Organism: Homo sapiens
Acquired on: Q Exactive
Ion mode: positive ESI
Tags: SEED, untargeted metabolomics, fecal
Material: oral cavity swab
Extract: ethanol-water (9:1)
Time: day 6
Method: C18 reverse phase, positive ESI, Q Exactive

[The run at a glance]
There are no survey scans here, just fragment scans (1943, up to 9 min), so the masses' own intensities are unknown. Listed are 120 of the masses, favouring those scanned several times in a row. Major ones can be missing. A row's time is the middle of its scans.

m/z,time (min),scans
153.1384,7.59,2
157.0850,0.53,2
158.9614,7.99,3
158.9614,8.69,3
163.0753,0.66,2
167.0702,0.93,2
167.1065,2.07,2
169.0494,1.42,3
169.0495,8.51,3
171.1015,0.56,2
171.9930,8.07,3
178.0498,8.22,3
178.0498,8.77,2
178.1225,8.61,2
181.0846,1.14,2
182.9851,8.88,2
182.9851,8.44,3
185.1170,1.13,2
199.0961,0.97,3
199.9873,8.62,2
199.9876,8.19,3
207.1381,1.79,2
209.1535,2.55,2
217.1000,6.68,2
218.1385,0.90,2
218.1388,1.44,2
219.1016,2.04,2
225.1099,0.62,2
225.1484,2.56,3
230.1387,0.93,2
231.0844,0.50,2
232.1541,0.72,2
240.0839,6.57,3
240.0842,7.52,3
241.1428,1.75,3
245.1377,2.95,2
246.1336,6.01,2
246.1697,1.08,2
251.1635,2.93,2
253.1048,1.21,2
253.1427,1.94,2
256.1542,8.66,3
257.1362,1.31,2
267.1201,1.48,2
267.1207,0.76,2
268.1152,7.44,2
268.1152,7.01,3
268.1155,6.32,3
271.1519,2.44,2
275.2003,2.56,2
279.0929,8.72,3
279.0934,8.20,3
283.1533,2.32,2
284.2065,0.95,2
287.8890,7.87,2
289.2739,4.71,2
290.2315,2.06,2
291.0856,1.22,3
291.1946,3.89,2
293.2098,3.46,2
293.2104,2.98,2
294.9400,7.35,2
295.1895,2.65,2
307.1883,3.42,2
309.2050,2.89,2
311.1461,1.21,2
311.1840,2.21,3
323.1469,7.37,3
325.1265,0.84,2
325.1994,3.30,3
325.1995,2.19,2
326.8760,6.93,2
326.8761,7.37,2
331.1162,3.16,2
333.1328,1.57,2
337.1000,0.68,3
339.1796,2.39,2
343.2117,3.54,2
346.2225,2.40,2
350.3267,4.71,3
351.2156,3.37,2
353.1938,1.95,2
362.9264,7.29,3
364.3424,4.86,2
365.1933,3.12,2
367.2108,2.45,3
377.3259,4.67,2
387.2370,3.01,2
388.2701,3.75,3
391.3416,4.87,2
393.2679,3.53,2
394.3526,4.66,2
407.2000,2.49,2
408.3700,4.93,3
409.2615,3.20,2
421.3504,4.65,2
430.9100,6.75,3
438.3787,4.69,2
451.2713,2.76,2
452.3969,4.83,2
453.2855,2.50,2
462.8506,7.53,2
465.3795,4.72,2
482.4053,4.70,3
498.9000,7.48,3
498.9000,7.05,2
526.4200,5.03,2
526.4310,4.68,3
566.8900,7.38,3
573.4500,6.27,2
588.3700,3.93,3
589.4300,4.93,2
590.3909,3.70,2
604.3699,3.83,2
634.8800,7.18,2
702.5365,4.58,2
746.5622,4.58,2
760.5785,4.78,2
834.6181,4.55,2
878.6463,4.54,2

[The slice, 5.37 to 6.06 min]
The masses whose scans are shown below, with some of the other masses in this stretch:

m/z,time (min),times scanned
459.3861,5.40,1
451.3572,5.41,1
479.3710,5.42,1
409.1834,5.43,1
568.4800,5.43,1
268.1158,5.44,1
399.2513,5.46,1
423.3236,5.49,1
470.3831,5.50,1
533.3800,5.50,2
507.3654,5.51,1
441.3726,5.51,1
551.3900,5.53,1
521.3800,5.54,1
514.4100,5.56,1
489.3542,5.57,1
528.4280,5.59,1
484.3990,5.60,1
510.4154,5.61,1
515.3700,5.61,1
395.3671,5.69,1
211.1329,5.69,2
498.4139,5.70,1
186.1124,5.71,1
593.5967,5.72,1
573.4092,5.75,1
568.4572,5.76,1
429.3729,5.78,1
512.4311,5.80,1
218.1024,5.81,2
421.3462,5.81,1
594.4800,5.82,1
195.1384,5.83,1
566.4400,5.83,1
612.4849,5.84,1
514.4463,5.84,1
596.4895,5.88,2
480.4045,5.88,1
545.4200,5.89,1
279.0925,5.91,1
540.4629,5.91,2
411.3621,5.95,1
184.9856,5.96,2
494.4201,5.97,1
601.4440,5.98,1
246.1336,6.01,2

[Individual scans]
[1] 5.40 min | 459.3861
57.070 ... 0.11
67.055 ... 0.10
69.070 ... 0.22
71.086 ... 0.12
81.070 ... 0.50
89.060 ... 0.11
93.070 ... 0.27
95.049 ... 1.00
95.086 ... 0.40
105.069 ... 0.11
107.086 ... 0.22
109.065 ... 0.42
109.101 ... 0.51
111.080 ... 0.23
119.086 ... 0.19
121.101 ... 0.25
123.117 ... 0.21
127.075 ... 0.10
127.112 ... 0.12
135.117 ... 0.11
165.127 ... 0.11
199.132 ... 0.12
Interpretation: Tentative composition C30H51O3+. This ion alone may not settle the call.

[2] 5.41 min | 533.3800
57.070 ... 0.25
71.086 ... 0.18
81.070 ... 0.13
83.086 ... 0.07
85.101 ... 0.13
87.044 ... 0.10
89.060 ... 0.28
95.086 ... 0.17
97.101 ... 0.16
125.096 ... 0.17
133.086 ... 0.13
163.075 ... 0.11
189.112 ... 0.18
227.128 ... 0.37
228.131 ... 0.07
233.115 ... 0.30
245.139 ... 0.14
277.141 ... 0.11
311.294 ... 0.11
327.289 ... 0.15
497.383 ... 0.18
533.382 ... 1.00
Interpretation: Likely formula C30H54O6 ([M+Na]+, ion C30H54NaO6+). A better scan would help confirm this.

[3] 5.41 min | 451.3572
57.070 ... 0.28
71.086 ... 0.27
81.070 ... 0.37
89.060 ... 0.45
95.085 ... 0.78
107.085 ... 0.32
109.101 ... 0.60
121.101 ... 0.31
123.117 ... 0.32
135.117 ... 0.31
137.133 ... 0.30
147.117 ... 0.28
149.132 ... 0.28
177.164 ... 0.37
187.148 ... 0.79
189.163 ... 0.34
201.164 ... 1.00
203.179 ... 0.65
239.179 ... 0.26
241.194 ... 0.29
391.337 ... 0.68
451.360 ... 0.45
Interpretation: Precursor loses C2H4O2 to 391.337. Likely methyl betulonate, C=C(C)C1CCC2(C(=O)OC)CCC3(C)C(CCC4C5(C)CCC(=O)C(C)(C)C5CCC43C)C12 (C31H48O3, [M+H-H2O]+).
Ranked candidates for C31H48O3 [M+H-H2O]+:
- methyl betulonate, C=C(C)C1CCC2(C(=O)OC)CCC3(C)C(CCC4C5(C)CCC(=O)C(C)(C)C5CCC43C)C12 (72%)
- other (28%)

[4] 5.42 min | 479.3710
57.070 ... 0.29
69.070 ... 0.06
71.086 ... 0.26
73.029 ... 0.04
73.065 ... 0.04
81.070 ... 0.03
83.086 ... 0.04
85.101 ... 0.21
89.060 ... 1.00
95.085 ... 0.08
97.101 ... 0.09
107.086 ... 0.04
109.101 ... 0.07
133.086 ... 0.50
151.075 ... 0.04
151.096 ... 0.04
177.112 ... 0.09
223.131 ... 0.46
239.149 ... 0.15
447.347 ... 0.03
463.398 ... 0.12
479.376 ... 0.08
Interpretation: Tentative composition C27H52NaO5+.

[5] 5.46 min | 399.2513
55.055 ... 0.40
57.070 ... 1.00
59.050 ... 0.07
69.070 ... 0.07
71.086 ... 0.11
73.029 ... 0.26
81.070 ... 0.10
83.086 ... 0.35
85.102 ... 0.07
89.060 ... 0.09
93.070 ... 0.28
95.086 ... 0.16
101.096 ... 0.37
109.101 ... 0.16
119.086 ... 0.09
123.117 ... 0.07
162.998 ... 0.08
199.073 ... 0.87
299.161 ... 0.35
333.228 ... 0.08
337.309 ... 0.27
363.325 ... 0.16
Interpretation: Likely Tri(butoxyethyl)phosphate, CCCCOCCOP(=O)(OCCOCCCC)OCCOCCCC (C18H39O7P, [M+H]+).
Ranked candidates for C18H39O7P [M+H]+:
- Tri(butoxyethyl)phosphate, CCCCOCCOP(=O)(OCCOCCCC)OCCOCCCC (84%)
- other (16%)

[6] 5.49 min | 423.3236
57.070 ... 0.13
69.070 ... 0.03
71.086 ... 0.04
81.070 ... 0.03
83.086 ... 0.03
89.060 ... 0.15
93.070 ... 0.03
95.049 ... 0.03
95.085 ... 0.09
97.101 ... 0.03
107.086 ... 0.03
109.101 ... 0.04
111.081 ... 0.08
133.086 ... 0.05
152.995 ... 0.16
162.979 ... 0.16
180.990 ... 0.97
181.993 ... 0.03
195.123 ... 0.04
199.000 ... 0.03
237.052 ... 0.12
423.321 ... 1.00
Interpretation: Fragments with one fitting formula: 95.085 C7H11+, 89.060 C4H9O2+, 57.070 C4H9+. Possible markers: 89.060 (polyethylene glycol unit). No confident formula. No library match.

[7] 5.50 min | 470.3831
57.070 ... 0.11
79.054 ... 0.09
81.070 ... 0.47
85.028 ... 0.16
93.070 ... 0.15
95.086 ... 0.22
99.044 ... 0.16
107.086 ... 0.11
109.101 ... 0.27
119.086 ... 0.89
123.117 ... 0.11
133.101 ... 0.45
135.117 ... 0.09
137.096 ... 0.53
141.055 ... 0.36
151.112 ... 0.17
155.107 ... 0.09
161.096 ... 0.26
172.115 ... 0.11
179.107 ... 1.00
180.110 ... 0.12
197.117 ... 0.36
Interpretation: Tentative composition C27H52NO5+. This ion alone may not settle the call.

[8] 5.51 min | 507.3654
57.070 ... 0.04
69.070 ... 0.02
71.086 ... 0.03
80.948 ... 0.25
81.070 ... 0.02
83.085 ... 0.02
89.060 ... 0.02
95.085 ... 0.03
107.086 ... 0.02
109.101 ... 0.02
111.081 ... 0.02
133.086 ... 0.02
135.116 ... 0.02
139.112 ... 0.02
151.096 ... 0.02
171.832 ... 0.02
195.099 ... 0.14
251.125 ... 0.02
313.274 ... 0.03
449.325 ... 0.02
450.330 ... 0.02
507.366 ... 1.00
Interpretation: Tentative composition C28H52NaO6+. A better scan would help confirm this.

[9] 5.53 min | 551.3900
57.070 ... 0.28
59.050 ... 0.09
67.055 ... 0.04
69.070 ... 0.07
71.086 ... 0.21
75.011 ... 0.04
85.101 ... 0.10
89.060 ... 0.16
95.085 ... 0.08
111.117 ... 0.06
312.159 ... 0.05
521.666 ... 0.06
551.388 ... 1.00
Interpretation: Tentative composition C30H56NaO7+.

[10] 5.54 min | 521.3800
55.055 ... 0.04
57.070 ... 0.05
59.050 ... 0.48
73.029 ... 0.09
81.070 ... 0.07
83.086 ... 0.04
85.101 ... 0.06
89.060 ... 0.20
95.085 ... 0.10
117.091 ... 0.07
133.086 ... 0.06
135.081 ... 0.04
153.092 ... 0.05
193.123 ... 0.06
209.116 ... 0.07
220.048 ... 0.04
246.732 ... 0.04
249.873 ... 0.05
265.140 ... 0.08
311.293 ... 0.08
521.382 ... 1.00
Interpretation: Tentative composition C29H54NaO6+.

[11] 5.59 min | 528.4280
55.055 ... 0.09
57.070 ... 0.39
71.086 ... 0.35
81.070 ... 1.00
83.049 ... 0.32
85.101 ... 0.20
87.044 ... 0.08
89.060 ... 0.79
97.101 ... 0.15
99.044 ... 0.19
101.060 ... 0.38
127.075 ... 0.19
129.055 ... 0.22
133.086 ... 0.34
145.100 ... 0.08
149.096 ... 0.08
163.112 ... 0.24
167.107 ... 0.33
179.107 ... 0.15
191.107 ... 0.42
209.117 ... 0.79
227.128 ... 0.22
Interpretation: Likely formula C30H54O6 ([M+NH4]+, ion C30H58NO6+).

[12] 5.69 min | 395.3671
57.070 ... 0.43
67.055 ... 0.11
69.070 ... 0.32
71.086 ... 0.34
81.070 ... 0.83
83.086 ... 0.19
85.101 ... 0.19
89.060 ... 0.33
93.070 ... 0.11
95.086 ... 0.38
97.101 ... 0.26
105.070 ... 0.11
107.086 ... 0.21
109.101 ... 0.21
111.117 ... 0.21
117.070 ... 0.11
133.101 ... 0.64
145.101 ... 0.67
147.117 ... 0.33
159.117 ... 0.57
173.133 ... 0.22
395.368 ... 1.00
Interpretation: Likely formula C29H50O2 ([M+H-2H2O]+, ion C29H47+).

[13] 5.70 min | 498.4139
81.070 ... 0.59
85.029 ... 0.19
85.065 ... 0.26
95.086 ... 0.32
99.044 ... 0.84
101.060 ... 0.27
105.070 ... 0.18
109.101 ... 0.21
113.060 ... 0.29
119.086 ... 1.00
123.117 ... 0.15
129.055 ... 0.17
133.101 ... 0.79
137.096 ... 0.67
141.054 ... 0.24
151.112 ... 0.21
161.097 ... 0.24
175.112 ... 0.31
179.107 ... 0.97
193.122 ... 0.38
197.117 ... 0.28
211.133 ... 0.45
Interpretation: Fragments with one fitting formula: 133.101 C10H13+, 119.086 C9H11+, 113.060 C6H9O2+, 95.086 C7H11+, 81.070 C6H9+. Candidate ion formulas, none certain: C29H56NO5+, score 0.76. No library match.

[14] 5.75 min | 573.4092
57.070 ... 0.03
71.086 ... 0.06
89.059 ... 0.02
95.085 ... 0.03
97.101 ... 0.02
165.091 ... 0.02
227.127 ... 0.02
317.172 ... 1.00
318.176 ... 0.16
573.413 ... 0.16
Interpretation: Likely formula C33H58O6 ([M+Na]+, ion C33H58NaO6+).

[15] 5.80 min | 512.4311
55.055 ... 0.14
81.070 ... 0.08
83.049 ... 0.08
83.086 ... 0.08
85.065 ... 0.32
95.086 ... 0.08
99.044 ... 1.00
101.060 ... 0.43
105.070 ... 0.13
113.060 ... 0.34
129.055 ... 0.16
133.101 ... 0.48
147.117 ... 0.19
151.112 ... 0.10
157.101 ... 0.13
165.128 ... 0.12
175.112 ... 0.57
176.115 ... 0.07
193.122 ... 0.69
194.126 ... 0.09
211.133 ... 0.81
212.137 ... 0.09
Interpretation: Likely formula C30H54O5 ([M+NH4]+, ion C30H58NO5+).

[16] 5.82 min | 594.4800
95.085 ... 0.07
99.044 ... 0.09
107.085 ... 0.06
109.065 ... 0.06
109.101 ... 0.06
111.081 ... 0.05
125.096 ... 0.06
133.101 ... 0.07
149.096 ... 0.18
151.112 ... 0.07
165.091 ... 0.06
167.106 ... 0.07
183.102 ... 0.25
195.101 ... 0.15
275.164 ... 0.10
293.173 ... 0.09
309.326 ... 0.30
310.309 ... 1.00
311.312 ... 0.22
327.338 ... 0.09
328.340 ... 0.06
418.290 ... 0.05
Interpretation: Fragments with one fitting formula: 151.112 C10H15O+, 133.101 C10H13+, 109.101 C8H13+, 107.085 C8H11+, 95.085 C7H11+. No confident formula. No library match.

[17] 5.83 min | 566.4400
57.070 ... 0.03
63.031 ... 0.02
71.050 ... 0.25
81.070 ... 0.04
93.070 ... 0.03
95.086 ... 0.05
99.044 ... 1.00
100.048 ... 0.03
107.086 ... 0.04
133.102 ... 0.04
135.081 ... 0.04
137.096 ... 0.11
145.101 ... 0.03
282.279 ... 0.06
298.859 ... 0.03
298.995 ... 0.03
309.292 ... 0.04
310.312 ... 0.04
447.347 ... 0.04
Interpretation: Fragments with one fitting formula: 95.086 C7H11+, 71.050 C4H7O+. Candidate ion formulas, none certain: C33H60NO6+, score 0.73. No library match.

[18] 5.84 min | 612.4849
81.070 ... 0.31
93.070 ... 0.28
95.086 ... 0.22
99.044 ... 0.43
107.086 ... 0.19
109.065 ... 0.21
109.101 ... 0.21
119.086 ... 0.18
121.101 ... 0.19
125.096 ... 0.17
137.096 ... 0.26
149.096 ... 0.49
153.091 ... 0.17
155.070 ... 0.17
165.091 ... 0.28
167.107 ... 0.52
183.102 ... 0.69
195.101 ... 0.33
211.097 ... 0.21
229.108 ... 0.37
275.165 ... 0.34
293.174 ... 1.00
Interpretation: Tentative composition C35H66NO7+.

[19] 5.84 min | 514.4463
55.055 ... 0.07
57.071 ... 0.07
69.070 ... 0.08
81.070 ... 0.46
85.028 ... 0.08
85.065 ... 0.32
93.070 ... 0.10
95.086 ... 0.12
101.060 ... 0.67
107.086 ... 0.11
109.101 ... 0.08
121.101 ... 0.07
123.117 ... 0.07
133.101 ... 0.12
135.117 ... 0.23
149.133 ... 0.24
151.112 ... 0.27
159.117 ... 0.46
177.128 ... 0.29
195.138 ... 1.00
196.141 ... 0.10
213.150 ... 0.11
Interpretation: Fragments with one fitting formula: 159.117 C12H15+, 151.112 C10H15O+, 149.133 C11H17+, 135.117 C10H15+, 81.070 C6H9+. Candidate ion formulas, none certain: C30H60NO5+, score 0.81. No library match.

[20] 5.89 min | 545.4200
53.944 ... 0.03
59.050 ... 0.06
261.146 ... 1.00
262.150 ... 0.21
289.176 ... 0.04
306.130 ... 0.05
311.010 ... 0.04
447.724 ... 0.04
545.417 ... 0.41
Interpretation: Tentative composition C32H58NaO5+.

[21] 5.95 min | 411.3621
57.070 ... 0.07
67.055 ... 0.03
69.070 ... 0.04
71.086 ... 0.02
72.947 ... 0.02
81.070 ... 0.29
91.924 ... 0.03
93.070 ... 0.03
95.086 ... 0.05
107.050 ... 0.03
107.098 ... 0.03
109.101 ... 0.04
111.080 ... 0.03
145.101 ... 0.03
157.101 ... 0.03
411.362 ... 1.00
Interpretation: [M+H]+ of C29H46O; best candidate, uncertain: Stigmasta-3,5-dien-7-one, CCC(CCC(C)C1CCC2C3C(=O)C=C4C=CCCC4(C)C3CCC12C)C(C)C.
Ranked candidates for C29H46O [M+H]+:
- Stigmasta-3,5-dien-7-one, CCC(CCC(C)C1CCC2C3C(=O)C=C4C=CCCC4(C)C3CCC12C)C(C)C (51%)
- Stigmasta-4,6-dien-3-one, CCC(CCC(C)C1CCC2C3C=CC4=CC(=O)CCC4(C)C3CCC12C)C(C)C (6%)
- CCC(CCC(C)C1CCC2C3CC(=O)C4=CC=CCC4(C)C3CCC12C)C(C)C (5%)
- other (38%)

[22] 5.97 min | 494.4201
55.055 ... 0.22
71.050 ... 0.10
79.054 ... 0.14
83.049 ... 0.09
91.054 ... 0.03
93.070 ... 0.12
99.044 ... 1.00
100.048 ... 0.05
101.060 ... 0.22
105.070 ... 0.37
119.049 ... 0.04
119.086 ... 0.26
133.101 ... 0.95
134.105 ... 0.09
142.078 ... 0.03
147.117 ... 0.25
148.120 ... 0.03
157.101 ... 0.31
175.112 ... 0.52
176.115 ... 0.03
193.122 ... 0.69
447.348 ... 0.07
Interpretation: Likely formula C30H52O4 ([M+NH4]+, ion C30H56NO4+).

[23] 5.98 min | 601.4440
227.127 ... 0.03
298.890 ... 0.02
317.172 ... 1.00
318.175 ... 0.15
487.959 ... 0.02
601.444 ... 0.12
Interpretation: Likely formula C35H62O6 ([M+Na]+, ion C35H62NaO6+). This ion alone may not settle the call.

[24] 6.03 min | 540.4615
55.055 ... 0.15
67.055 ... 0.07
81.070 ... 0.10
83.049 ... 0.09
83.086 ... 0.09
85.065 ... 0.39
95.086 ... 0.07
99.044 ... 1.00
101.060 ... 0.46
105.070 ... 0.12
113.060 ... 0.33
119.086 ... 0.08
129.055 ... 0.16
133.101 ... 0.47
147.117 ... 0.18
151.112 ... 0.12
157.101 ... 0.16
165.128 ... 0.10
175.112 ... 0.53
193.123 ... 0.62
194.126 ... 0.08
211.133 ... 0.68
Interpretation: Tentative composition C32H62NO5+.

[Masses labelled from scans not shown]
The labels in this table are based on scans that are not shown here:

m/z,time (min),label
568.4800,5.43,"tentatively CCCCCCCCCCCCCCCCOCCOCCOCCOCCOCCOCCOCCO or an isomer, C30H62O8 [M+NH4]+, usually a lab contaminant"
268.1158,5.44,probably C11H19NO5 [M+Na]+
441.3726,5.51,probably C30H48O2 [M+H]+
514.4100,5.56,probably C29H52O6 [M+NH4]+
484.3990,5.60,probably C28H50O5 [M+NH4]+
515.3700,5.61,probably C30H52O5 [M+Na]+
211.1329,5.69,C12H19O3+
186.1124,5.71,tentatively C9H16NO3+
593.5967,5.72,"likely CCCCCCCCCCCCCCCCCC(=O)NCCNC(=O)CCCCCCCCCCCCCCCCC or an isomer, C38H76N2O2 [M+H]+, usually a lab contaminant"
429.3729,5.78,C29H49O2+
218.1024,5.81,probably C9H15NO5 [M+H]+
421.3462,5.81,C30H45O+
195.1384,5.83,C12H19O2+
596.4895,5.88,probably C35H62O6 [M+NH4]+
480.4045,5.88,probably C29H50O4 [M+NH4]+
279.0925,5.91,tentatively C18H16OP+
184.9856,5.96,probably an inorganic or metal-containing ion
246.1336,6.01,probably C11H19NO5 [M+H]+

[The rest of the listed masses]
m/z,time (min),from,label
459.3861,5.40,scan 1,tentatively C30H51O3+
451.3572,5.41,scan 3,"likely methyl betulonate, C31H48O3 [M+H-H2O]+"
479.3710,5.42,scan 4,tentatively C27H52NaO5+
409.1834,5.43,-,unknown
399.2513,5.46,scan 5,"likely Tri(butoxyethyl)phosphate, C18H39O7P [M+H]+, usually a lab contaminant"
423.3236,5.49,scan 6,unknown
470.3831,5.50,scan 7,tentatively C27H52NO5+
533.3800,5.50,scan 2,probably C30H54O6 [M+Na]+
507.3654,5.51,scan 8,tentatively C28H52NaO6+
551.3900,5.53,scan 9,tentatively C30H56NaO7+
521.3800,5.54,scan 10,tentatively C29H54NaO6+
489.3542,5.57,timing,probably [M+Na]+ of the molecule that gives 484.3990 (C28H50O5)
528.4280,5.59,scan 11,probably C30H54O6 [M+NH4]+
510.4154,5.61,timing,probably [M+NH4]+ of the molecule that gives 515.3700 (C30H52O5)
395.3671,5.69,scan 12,probably C29H50O2 [M+H-2H2O]+
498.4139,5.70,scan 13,unknown
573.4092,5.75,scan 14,probably C33H58O6 [M+Na]+
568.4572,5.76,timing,probably [M+NH4]+ of the molecule that gives 573.4092 (C33H58O6)
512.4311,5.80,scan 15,probably C30H54O5 [M+NH4]+
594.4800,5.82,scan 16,unknown
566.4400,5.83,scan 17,unknown
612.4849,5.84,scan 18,tentatively C35H66NO7+
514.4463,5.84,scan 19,unknown
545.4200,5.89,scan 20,tentatively C32H58NaO5+
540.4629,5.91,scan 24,tentatively C32H62NO5+
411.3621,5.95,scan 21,"tentatively Stigmasta-3,5-dien-7-one, C29H46O [M+H]+"
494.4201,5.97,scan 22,probably C30H52O4 [M+NH4]+
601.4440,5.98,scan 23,probably C35H62O6 [M+Na]+

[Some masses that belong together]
- At 5.60 min, 2 masses probably come from one molecule, C28H50O5: 484.3990 [M+NH4]+ and 489.3542 [M+Na]+.
- At 5.61 min, 2 masses probably come from one molecule, C30H52O5: 515.3700 [M+Na]+ and 510.4154 [M+NH4]+.
- At 5.75 min, 2 masses probably come from one molecule, C33H58O6: 573.4092 [M+Na]+ and 568.4572 [M+NH4]+.